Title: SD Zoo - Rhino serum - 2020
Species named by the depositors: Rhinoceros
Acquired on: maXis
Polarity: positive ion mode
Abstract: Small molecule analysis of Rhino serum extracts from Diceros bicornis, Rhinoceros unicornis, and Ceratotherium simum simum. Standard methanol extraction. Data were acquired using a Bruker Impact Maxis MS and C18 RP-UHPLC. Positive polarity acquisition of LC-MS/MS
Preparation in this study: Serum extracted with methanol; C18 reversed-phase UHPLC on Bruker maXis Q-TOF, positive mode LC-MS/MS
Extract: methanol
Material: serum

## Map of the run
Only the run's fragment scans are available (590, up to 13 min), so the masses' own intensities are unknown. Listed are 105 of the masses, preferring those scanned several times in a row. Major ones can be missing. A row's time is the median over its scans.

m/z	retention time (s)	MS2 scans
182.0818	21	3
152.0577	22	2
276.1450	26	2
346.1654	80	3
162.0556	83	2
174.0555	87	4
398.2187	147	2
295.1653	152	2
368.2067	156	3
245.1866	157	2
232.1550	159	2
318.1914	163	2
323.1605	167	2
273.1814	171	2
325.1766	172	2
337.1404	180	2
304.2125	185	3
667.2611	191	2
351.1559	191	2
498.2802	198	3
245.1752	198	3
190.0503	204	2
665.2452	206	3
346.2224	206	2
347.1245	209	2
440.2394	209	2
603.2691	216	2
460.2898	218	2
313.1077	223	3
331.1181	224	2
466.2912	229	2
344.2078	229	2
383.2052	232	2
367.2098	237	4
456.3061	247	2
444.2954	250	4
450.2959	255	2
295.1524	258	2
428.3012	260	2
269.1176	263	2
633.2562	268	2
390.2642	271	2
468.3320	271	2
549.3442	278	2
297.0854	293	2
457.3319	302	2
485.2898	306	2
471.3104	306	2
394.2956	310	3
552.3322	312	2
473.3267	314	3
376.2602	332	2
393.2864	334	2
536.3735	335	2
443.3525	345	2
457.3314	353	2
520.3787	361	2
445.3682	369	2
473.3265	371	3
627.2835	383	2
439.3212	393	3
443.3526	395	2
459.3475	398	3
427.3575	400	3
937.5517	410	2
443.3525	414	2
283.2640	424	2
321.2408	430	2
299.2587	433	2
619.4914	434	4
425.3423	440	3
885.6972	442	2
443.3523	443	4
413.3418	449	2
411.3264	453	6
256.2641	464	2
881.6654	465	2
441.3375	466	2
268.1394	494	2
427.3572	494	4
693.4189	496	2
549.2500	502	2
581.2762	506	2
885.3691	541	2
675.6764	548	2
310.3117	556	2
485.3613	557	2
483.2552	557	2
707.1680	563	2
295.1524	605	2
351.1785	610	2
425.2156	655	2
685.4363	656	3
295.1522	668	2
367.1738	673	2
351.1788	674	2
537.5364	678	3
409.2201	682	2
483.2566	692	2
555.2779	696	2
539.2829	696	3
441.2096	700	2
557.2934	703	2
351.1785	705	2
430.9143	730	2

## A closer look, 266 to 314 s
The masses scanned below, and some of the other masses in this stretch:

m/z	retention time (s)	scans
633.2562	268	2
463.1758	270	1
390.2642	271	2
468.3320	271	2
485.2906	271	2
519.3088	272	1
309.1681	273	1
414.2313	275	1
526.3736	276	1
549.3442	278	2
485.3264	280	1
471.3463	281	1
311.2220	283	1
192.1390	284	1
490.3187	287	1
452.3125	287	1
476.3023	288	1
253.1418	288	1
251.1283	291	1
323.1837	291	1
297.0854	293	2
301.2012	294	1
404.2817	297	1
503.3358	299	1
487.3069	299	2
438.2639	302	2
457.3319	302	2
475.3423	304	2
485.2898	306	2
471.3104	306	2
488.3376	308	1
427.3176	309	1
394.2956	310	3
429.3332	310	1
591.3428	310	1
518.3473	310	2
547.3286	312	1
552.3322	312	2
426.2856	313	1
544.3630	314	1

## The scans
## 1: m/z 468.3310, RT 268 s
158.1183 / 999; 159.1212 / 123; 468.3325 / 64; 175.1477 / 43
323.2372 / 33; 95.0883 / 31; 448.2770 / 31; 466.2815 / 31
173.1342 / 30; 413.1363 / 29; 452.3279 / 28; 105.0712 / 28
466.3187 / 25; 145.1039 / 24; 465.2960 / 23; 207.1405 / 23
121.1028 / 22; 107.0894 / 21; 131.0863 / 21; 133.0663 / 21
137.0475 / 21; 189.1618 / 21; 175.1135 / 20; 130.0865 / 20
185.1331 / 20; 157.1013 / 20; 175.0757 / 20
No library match. Tentative formulas, best first: C26H46NO6+, score 0.13.

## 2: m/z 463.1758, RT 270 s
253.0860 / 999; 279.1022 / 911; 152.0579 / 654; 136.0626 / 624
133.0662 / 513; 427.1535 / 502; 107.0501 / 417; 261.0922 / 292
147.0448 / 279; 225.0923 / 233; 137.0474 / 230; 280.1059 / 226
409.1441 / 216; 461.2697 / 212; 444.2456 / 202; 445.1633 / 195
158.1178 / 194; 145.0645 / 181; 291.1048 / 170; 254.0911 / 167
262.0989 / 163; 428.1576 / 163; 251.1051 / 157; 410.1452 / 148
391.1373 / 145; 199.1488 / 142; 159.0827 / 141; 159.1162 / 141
Composition C27H27O7+; not identified further. (p = 0.95).
Fragment ions:
- 427.1535: C27H23O5+ (loss of 2 H2O)
- 409.1441: C27H21O4+ (loss of 3 H2O)
- 391.1373: C27H19O3+
- 291.1048: C19H15O3+
- 279.1022: C18H15O3+
- 262.0989: C18H14O2+•
- 261.0922: C18H13O2+
- 253.0860: C16H13O3+
- 225.0923: C15H13O2+
- 199.1488: C15H19+
- 147.0448: C9H7O2+
- 145.0645: C10H9O+
- 133.0662: C9H9O+
- 107.0501: C7H7O+

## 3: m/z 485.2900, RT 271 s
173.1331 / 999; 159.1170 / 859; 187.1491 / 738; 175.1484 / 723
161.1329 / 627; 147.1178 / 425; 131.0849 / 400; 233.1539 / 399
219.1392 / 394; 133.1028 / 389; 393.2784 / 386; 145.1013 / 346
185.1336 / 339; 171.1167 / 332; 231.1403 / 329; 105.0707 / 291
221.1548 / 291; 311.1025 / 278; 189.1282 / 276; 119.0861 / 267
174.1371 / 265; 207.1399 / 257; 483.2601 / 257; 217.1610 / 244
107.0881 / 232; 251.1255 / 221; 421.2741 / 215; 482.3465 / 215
Best ion formula, uncertain: C29H41O6+. (p = 0.57).
Fragment ions:
- 421.2741: C28H37O3+ (loss of CH2O2 + H2O)
- 393.2784: C27H37O2+ (loss of C2H4O4)
- 233.1539: C15H21O2+
- 231.1403: C15H19O2+
- 221.1548: C14H21O2+
- 219.1392: C14H19O2+
- 217.1610: C15H21O+
- 207.1399: C13H19O2+
- 189.1282: C13H17O+
- 187.1491: C14H19+
- 185.1336: C14H17+
- 175.1484: C13H19+
- 173.1331: C13H17+
- 171.1167: C13H15+
- 161.1329: C12H17+
- 159.1170: C12H15+
- 147.1178: C11H15+
- 145.1013: C11H13+
- 133.1028: C10H13+
- 119.0861: C9H11+
- 105.0707: C8H9+

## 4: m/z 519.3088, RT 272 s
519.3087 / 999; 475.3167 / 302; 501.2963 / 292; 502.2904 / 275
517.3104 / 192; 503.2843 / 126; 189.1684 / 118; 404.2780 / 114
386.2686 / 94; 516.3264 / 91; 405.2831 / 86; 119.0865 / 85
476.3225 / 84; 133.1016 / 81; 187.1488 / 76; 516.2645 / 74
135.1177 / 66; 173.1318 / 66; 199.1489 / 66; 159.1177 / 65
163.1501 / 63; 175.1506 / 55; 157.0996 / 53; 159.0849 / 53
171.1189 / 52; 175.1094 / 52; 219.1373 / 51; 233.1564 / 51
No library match. Formula: undetermined. Low-mass fragments fit 171.1189 C13H15+, 163.1501 C12H19+, 159.1177 C12H15+, 135.1177 C10H15+, 133.1016 C10H13+, 119.0865 C9H11+.

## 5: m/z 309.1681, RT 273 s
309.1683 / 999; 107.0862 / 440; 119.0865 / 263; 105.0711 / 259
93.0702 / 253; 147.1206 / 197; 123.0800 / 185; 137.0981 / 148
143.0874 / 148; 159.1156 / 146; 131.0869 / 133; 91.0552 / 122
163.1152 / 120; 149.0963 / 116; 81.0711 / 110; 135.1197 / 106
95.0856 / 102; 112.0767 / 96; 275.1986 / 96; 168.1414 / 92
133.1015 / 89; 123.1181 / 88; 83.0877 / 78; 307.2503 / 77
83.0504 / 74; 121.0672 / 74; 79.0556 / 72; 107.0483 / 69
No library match. Tentative formulas, best first: C13H29N2O2S2+, score 0.13. Low-mass fragments fit 143.0874 C11H11+, 137.0981 C9H13O+, 133.1015 C10H13+, 131.0869 C10H11+, 123.1181 C9H15+, 119.0865 C9H11+, 107.0862 C8H11+, 105.0711 C8H9+, 95.0856 C7H11+, 93.0702 C7H9+, 91.0552 C7H7+, 83.0504 C5H7O+, 81.0711 C6H9+, 79.0556 C6H7+.

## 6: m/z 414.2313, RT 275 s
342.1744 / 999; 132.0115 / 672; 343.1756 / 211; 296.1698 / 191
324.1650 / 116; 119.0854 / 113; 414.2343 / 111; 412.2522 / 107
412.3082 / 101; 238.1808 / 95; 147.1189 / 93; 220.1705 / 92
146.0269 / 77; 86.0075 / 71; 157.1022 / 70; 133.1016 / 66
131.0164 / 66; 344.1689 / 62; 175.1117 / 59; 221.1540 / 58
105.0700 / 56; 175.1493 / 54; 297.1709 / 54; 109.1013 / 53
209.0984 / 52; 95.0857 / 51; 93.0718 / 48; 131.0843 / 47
Ion C21H36NO5S+, likely [M+H]+ of C21H35NO5S; structure open. (p = 0.73).
Fragment ions:
- 414.2343: C21H36NO5S+ (precursor)
- 344.1689: C20H26NO2S+
- 342.1744: C17H28NO4S+ (loss of C4H8O)
- 324.1650: C17H26NO3S+ (loss of C4H10O2)
- 296.1698: C16H26NO2S+
- 238.1808: C14H24NO2+
- 221.1540: C14H21O2+
- 220.1705: C14H22NO+
- 209.0984: C15H13O+
- 175.1493: C13H19+
- 175.1117: C12H15O+
- 157.1022: C12H13+
- 147.1189: C11H15+
- 146.0269: C5H8NO2S+
- 133.1016: C10H13+
- 132.0115: C4H6NO2S+
- 131.0164: C5H7O2S+
- 119.0854: C9H11+
- 109.1013: C8H13+
- 105.0700: C8H9+
- 95.0857: C7H11+
- 86.0075: C3H4NS+

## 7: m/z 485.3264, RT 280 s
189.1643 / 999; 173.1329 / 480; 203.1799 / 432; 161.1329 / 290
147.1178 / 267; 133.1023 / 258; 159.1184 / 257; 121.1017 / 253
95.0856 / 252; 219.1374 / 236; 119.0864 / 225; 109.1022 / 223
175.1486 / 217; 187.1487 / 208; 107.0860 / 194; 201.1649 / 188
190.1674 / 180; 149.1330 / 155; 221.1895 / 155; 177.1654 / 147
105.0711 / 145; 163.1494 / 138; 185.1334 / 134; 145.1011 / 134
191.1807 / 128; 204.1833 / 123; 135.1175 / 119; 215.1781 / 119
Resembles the [M+H-H2O]+ spectrum of arjunic acid (CC1(C)CCC2(C(=O)O)CCC3(C)C(=CCC4C5(C)CC(O)C(O)C(C)(C)C5CCC43C)C2C1O, m/z 471.3469); the precursor differs by +O -H2. That gives C30H45O5+. The scaffold is a hypothesis.
Fragment ions:
- 203.1799: C15H23+
- 201.1649: C15H21+
- 191.1807: C14H23+
- 189.1643: C14H21+
- 187.1487: C14H19+
- 185.1334: C14H17+
- 177.1654: C13H21+
- 175.1486: C13H19+
- 173.1329: C13H17+
- 163.1494: C12H19+
- 161.1329: C12H17+
- 159.1184: C12H15+
- 149.1330: C11H17+
- 147.1178: C11H15+
- 145.1011: C11H13+
- 135.1175: C10H15+
- 133.1023: C10H13+
- 121.1017: C9H13+
- 119.0864: C9H11+
- 109.1022: C8H13+
- 107.0860: C8H11+
- 105.0711: C8H9+
- 95.0856: C7H11+

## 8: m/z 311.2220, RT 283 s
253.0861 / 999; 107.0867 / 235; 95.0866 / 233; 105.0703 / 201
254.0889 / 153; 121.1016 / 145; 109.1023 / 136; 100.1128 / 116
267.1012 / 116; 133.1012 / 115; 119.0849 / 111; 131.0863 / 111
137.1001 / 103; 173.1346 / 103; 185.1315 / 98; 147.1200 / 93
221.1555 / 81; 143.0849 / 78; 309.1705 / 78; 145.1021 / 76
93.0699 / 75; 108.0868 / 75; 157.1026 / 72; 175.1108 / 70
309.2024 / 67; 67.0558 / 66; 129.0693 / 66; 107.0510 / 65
Best ion formula, uncertain: C18H31O4+. Some main peaks are unassigned, so the spectrum may be mixed.

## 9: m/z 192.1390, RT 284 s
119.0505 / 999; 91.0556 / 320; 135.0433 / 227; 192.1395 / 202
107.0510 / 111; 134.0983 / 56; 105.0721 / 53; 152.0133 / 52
Composition C12H18NO+; not identified further. (p = 1.00). Class: Benzene and substituted derivatives.
Fragment ions:
- 192.1395: C12H18NO+ (precursor)
- 134.0983: C9H12N+ (loss of C3H6O)
- 119.0505: C8H7O+ (loss of C4H11N)
- 107.0510: C7H7O+ (loss of C5H11N)
- 91.0556: C7H7+

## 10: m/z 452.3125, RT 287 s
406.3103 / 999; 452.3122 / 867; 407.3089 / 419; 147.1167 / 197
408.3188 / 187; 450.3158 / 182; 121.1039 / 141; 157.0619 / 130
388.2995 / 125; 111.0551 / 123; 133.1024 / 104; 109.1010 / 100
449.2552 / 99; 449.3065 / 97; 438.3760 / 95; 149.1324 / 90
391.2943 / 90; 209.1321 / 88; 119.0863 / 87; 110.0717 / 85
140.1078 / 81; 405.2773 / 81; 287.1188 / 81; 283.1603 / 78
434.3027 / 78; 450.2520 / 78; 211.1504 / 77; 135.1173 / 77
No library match. Formula: undetermined. Neutral losses: CH2O2 to 406.3103, CH2O2 + H2O to 388.2995. Low-mass fragments fit 135.1173 C10H15+, 133.1024 C10H13+, 119.0863 C9H11+.

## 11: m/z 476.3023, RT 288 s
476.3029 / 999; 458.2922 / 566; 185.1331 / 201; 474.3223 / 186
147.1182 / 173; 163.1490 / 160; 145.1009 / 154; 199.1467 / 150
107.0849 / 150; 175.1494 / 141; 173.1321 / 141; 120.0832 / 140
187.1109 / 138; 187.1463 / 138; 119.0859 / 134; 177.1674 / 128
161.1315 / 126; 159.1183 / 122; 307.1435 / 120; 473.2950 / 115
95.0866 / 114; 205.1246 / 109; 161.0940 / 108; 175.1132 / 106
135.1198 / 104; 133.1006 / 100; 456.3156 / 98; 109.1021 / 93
Composition C27H42NO6+; not identified further.

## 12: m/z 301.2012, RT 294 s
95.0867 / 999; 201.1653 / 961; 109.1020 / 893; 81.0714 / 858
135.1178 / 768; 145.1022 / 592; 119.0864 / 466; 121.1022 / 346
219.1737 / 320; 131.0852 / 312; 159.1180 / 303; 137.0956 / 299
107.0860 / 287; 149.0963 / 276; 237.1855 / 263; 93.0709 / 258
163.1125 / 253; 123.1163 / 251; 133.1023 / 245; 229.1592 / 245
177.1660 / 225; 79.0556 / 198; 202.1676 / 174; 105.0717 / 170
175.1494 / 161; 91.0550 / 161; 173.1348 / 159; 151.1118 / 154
Ion C16H29O5+, likely [M+H]+ of C16H28O5; structure open. (p = 0.98).
Fragment ions:
- 237.1855: C15H25O2+ (loss of CH2O2 + H2O)
- 229.1592: C16H21O+
- 201.1653: C15H21+
- 177.1660: C13H21+
- 175.1494: C13H19+
- 173.1348: C13H17+
- 163.1125: C11H15O+
- 159.1180: C12H15+
- 151.1118: C10H15O+
- 149.0963: C10H13O+
- 145.1022: C11H13+
- 135.1178: C10H15+
- 133.1023: C10H13+
- 131.0852: C10H11+
- 121.1022: C9H13+
- 119.0864: C9H11+
- 109.1020: C8H13+
- 107.0860: C8H11+
- 105.0717: C8H9+
- 95.0867: C7H11+
- 93.0709: C7H9+
- 91.0550: C7H7+
- 81.0714: C6H9+
- 79.0556: C6H7+

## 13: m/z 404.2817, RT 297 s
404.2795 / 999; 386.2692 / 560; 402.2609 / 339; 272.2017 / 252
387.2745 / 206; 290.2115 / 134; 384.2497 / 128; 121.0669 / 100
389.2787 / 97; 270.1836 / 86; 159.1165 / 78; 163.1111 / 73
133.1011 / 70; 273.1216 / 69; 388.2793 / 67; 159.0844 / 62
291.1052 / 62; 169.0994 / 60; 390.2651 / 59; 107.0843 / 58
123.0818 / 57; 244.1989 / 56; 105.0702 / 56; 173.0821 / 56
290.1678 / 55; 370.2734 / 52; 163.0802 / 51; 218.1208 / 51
Best ion formula, uncertain: C24H38NO4+.

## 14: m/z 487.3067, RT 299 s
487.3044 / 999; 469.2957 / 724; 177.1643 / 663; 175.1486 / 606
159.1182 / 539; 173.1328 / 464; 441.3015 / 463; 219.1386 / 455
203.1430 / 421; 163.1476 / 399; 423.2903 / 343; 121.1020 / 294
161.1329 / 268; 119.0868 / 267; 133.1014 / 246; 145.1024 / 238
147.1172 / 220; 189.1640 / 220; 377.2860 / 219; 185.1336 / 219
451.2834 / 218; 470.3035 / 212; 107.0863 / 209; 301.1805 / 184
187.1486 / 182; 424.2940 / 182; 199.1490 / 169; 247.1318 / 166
Ion C29H43O6+, likely [M+H]+ of C29H42O6; structure open. (p = 0.91).
Fragment ions:
- 487.3044: C29H43O6+ (precursor)
- 470.3035: C29H42O5+•
- 469.2957: C29H41O5+ (loss of H2O)
- 441.3015: C28H41O4+ (loss of CH2O2)
- 423.2903: C28H39O3+ (loss of CH2O2 + H2O)
- 377.2860: C27H37O+
- 301.1805: C19H25O3+
- 219.1386: C14H19O2+
- 203.1430: C14H19O+
- 199.1490: C15H19+
- 189.1640: C14H21+
- 187.1486: C14H19+
- 185.1336: C14H17+
- 177.1643: C13H21+
- 175.1486: C13H19+
- 173.1328: C13H17+
- 161.1329: C12H17+
- 159.1182: C12H15+
- 147.1172: C11H15+
- 145.1024: C11H13+
- 133.1014: C10H13+
- 121.1020: C9H13+
- 119.0868: C9H11+
- 107.0863: C8H11+

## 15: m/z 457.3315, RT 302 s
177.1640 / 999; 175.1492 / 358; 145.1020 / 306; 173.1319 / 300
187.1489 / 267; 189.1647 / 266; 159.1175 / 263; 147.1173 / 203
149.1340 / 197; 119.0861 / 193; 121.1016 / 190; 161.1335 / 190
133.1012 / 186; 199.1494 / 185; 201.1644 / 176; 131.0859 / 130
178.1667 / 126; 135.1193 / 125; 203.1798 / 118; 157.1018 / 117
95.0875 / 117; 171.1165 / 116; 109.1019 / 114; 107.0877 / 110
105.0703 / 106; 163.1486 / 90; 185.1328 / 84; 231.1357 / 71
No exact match. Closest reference: Betulonic acid, C=C(C)C1CCC2(C(=O)O)CCC3(C)C(CCC4C5(C)CCC(=O)C(C)(C)C5CCC43C)C12 ([M+H]+ 455.3520), shifted by +1.9793 (+O -CH2). Ion C29H45O4+, neutral C29H44O4. The scaffold is a hypothesis.
Fragment ions:
- 203.1798: C15H23+
- 201.1644: C15H21+
- 199.1494: C15H19+
- 189.1647: C14H21+
- 187.1489: C14H19+
- 185.1328: C14H17+
- 177.1640: C13H21+
- 175.1492: C13H19+
- 163.1486: C12H19+
- 161.1335: C12H17+
- 159.1175: C12H15+
- 157.1018: C12H13+
- 149.1340: C11H17+
- 147.1173: C11H15+
- 145.1020: C11H13+
- 133.1012: C10H13+
- 131.0859: C10H11+
- 121.1016: C9H13+
- 119.0861: C9H11+
- 109.1019: C8H13+
- 105.0703: C8H9+

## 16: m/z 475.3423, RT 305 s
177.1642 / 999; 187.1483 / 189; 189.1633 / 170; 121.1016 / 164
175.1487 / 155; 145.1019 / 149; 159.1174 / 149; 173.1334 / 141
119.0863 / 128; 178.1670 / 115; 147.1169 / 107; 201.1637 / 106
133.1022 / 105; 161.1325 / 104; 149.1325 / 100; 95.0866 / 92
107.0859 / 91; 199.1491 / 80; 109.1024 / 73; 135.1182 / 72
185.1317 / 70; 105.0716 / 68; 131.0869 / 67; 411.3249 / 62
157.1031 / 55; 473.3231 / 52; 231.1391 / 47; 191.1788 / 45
Ion C29H47O5+, likely [M+H]+ of C29H46O5; structure open. (p = 0.93).
Fragment ions:
- 231.1391: C15H19O2+
- 201.1637: C15H21+
- 199.1491: C15H19+
- 187.1483: C14H19+
- 177.1642: C13H21+
- 175.1487: C13H19+
- 173.1334: C13H17+
- 161.1325: C12H17+
- 159.1174: C12H15+
- 157.1031: C12H13+
- 149.1325: C11H17+
- 147.1169: C11H15+
- 145.1019: C11H13+
- 135.1182: C10H15+
- 133.1022: C10H13+
- 131.0869: C10H11+
- 121.1016: C9H13+
- 119.0863: C9H11+
- 109.1024: C8H13+
- 107.0859: C8H11+
- 105.0716: C8H9+
- 95.0866: C7H11+

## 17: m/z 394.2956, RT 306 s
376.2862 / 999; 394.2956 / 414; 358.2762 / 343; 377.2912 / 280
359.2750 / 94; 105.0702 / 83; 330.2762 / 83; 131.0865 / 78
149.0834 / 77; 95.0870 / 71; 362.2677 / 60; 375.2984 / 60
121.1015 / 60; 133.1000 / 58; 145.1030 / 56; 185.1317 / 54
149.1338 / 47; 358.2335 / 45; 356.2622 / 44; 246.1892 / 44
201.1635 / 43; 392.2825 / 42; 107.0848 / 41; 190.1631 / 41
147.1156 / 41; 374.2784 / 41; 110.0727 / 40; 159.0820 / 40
Composition C23H40NO4+; not identified further. (p = 0.99).
Fragment ions:
- 394.2956: C23H40NO4+ (precursor)
- 376.2862: C23H38NO3+ (loss of H2O)
- 358.2762: C23H36NO2+ (loss of 2 H2O)
- 201.1635: C15H21+
- 159.0820: C11H11O+
- 149.1338: C11H17+
- 145.1030: C11H13+
- 131.0865: C10H11+
- 121.1015: C9H13+
- 105.0702: C8H9+
- 95.0870: C7H11+

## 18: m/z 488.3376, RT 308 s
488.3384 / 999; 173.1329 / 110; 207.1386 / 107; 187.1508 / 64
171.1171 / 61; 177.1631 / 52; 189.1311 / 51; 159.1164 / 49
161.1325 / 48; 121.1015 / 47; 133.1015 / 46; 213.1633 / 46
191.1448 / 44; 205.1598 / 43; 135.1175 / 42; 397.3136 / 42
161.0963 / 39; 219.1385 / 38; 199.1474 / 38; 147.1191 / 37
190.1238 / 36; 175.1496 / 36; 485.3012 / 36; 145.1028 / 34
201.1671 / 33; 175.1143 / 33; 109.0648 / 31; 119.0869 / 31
Best ion formula, uncertain: C29H46NO5+. (p = 0.61).
Fragment ions:
- 488.3384: C29H46NO5+ (precursor)
- 397.3136: C27H41O2+ (loss of C2H5NO3)
- 219.1385: C14H19O2+
- 207.1386: C13H19O2+
- 205.1598: C14H21O+
- 191.1448: C13H19O+
- 190.1238: C12H16NO+
- 175.1496: C13H19+
- 173.1329: C13H17+
- 171.1171: C13H15+
- 161.1325: C12H17+
- 161.0963: C11H13O+
- 145.1028: C11H13+
- 135.1175: C10H15+
- 133.1015: C10H13+
- 121.1015: C9H13+
- 119.0869: C9H11+
- 109.0648: C7H9O+

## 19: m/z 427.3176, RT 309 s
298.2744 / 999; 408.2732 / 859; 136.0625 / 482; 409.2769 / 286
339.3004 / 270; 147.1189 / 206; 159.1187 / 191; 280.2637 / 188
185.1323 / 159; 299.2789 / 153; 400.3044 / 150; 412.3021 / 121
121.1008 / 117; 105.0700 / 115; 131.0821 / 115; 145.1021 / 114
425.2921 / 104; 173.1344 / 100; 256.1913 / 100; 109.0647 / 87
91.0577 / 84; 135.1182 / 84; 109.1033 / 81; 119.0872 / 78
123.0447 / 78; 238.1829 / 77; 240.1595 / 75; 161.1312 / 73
Best ion formula, uncertain: C23H43N2O5+. (p = 0.57).
Fragment ions:
- 339.3004: C20H39N2O2+ (loss of C3H4O3)
- 298.2744: C18H36NO2+
- 280.2637: C18H34NO+
- 256.1913: C14H26NO3+
- 240.1595: C13H22NO3+
- 238.1829: C14H24NO2+
- 185.1323: C14H17+
- 173.1344: C13H17+
- 159.1187: C12H15+
- 147.1189: C11H15+
- 145.1021: C11H13+
- 135.1182: C10H15+
- 131.0821: C5H11N2O2+
- 123.0447: C7H7O2+
- 121.1008: C9H13+
- 119.0872: C9H11+
- 109.0647: C7H9O+
- 105.0700: C8H9+

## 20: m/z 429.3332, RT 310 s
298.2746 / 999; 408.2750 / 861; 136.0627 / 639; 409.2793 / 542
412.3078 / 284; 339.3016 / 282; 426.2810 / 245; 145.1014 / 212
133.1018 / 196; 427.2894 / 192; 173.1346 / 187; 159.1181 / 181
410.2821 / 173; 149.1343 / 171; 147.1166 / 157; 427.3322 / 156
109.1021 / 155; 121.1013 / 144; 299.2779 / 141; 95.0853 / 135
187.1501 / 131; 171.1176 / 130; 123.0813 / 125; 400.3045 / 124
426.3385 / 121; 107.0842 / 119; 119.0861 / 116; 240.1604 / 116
Best ion formula, uncertain: C23H45N2O5+. (p = 0.57).
Fragment ions:
- 412.3078: C23H42NO5+ (loss of NH3)
- 339.3016: C20H39N2O2+ (loss of C3H6O3)
- 298.2746: C18H36NO2+
- 240.1604: C13H22NO3+
- 187.1501: C14H19+
- 173.1346: C13H17+
- 171.1176: C13H15+
- 159.1181: C12H15+
- 149.1343: C11H17+
- 147.1166: C11H15+
- 145.1014: C11H13+
- 133.1018: C10H13+
- 123.0813: C8H11O+
- 121.1013: C9H13+
- 119.0861: C9H11+
- 109.1021: C8H13+
- 95.0853: C7H11+

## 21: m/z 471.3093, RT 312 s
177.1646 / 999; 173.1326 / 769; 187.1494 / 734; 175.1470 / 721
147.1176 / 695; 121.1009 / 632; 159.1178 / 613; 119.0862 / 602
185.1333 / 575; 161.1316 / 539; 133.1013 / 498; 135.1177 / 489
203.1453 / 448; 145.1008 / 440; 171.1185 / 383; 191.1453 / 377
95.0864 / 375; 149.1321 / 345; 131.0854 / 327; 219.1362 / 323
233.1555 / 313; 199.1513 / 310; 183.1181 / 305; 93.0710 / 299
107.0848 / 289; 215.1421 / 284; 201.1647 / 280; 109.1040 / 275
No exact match. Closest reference: Bridgesigenin A, CC1(CO)CC2C3=CCC4C5(C)CCC(O)C(C)(C)C5CCC4(C)C3(C)C3CC2(CC1O)C(=O)O3 ([M+H]+ 487.3418), shifted by -16.0313 (-CH4). Ion C29H43O5+, neutral C29H42O5. The link is tentative.
Fragment ions:
- 233.1555: C15H21O2+
- 203.1453: C14H19O+
- 201.1647: C15H21+
- 187.1494: C14H19+
- 185.1333: C14H17+
- 183.1181: C14H15+
- 177.1646: C13H21+
- 173.1326: C13H17+
- 171.1185: C13H15+
- 159.1178: C12H15+
- 147.1176: C11H15+
- 135.1177: C10H15+
- 133.1013: C10H13+
- 131.0854: C10H11+
- 121.1009: C9H13+
- 119.0862: C9H11+
- 93.0710: C7H9+

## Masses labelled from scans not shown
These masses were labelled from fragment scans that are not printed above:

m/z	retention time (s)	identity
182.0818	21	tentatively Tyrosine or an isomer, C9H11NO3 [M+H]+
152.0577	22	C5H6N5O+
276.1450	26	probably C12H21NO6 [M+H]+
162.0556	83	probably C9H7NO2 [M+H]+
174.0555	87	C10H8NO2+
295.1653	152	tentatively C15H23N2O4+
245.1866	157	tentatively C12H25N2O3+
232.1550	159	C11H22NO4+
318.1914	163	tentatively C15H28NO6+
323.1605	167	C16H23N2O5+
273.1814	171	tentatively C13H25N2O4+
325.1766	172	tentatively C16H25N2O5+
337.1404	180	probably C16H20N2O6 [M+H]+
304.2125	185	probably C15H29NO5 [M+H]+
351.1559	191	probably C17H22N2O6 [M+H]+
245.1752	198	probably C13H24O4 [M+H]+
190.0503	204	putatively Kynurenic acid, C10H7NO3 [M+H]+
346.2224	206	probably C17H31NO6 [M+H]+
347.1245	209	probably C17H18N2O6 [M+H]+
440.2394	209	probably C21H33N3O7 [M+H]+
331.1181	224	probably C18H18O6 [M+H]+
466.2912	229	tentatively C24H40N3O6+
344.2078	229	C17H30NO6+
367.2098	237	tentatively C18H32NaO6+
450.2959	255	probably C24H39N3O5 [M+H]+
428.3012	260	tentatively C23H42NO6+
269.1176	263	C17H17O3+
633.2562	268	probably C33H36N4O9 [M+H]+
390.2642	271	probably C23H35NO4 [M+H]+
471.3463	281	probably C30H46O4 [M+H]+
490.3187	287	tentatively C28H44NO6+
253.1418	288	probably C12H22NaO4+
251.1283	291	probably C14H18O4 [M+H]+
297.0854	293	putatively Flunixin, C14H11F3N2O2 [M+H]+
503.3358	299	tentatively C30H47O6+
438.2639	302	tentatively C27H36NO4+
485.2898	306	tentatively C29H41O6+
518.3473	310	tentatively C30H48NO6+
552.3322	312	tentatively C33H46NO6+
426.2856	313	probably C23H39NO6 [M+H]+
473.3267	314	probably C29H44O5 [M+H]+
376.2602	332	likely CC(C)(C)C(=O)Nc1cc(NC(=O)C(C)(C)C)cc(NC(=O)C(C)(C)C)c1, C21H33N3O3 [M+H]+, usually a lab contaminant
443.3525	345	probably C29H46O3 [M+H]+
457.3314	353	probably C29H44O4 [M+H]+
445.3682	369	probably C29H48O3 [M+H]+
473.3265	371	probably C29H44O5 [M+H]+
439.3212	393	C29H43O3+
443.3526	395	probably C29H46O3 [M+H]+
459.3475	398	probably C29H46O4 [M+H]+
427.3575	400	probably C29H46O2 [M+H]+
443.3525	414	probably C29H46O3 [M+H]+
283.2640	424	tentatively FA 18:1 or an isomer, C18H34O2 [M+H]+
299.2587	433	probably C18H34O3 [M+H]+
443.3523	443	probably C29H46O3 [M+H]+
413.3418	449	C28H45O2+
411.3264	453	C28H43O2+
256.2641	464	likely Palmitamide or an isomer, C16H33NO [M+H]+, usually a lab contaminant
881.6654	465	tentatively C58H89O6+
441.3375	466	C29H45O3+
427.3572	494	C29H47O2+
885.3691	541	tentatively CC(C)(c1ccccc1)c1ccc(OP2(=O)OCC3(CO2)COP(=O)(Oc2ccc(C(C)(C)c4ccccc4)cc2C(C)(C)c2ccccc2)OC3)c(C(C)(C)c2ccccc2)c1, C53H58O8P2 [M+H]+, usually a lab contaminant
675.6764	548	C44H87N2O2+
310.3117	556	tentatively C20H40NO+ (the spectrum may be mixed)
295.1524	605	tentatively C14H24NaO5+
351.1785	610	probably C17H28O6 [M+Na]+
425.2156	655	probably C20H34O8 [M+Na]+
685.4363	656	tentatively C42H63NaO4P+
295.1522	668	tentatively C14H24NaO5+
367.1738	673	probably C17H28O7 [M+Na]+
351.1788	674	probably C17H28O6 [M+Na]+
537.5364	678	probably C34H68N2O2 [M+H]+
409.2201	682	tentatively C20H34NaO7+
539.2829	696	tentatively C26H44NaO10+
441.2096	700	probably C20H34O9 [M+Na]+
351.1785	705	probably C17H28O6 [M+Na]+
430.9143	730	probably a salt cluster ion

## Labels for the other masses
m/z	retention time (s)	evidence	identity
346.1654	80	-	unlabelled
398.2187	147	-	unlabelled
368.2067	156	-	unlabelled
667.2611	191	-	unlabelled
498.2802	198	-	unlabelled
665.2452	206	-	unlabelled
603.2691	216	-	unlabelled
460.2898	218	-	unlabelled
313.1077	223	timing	probably [M+H-H2O]+ of the molecule that gives 331.1181 (C18H18O6)
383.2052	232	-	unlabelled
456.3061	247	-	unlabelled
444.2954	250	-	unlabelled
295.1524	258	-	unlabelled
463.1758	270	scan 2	C27H27O7+
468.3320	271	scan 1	unlabelled
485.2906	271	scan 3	tentatively C29H41O6+
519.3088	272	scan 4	unlabelled
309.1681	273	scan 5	unlabelled
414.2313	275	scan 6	probably C21H35NO5S [M+H]+
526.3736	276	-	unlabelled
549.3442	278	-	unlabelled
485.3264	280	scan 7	C30H45O5+
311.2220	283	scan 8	tentatively C18H31O4+ (the spectrum may be mixed)
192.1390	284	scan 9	C12H18NO+
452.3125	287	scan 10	unlabelled
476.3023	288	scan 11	probably C27H42NO6+
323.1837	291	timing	probably [M+Na]+ of the molecule that gives 301.2012 (C16H28O5)
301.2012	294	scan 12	probably C16H28O5 [M+H]+
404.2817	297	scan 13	tentatively C24H38NO4+
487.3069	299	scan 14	probably C29H42O6 [M+H]+
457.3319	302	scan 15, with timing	probably [M+H-H2O]+ of the molecule that gives 475.3423 (C29H46O5)
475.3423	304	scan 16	probably C29H46O5 [M+H]+
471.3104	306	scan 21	probably C29H42O5 [M+H]+
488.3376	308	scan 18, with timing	probably [M+NH4]+ of the molecule that gives 471.3104 (C29H42O5)
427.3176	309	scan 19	tentatively C23H43N2O5+
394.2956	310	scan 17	C23H40NO4+
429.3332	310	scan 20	tentatively C23H45N2O5+
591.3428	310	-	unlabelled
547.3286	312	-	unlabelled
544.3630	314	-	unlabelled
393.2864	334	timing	probably [M+NH4]+ of the molecule that gives 376.2602 (C21H33N3O3), usually a lab contaminant
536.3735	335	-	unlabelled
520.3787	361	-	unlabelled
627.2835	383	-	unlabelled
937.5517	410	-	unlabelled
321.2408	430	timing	probably [M+Na]+ of the molecule that gives 299.2587 (C18H34O3)
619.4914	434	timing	probably [2M+Na]+ of the molecule that gives 299.2587 (C18H34O3)
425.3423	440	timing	probably [M+H-H2O]+ of the molecule that gives 443.3523 (C29H46O3)
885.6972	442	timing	probably [2M+H]+ of the molecule that gives 443.3523 (C29H46O3)
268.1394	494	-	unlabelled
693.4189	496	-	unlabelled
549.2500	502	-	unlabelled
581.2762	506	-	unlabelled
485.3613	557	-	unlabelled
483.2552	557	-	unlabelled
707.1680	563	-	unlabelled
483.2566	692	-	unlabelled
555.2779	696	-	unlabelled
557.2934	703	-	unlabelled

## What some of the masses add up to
- At 224 s, 2 masses probably come from one molecule, C18H18O6: 331.1181 [M+H]+ and 313.1077 [M+H-H2O]+.
- At 294 s, 2 masses probably come from one molecule, C16H28O5: 301.2012 [M+H]+ and 323.1837 [M+Na]+.
- At 304 s, 2 masses probably come from one molecule, C29H46O5: 475.3423 [M+H]+ and 457.3319 [M+H-H2O]+.
- At 306 s, 2 masses probably come from one molecule, C29H42O5: 471.3104 [M+H]+ and 488.3376 [M+NH4]+.
- At 332 s, 2 masses probably come from one molecule, likely CC(C)(C)C(=O)Nc1cc(NC(=O)C(C)(C)C)cc(NC(=O)C(C)(C)C)c1 (C21H33N3O3), usually a lab contaminant: 376.2602 [M+H]+ and 393.2864 [M+NH4]+.
- At 433 s, 3 masses probably come from one molecule, C18H34O3: 299.2587 [M+H]+, 321.2408 [M+Na]+ and 619.4914 [2M+Na]+.
- At 443 s, 3 masses probably come from one molecule, C29H46O3: 443.3523 [M+H]+, 425.3423 [M+H-H2O]+ and 885.6972 [2M+H]+.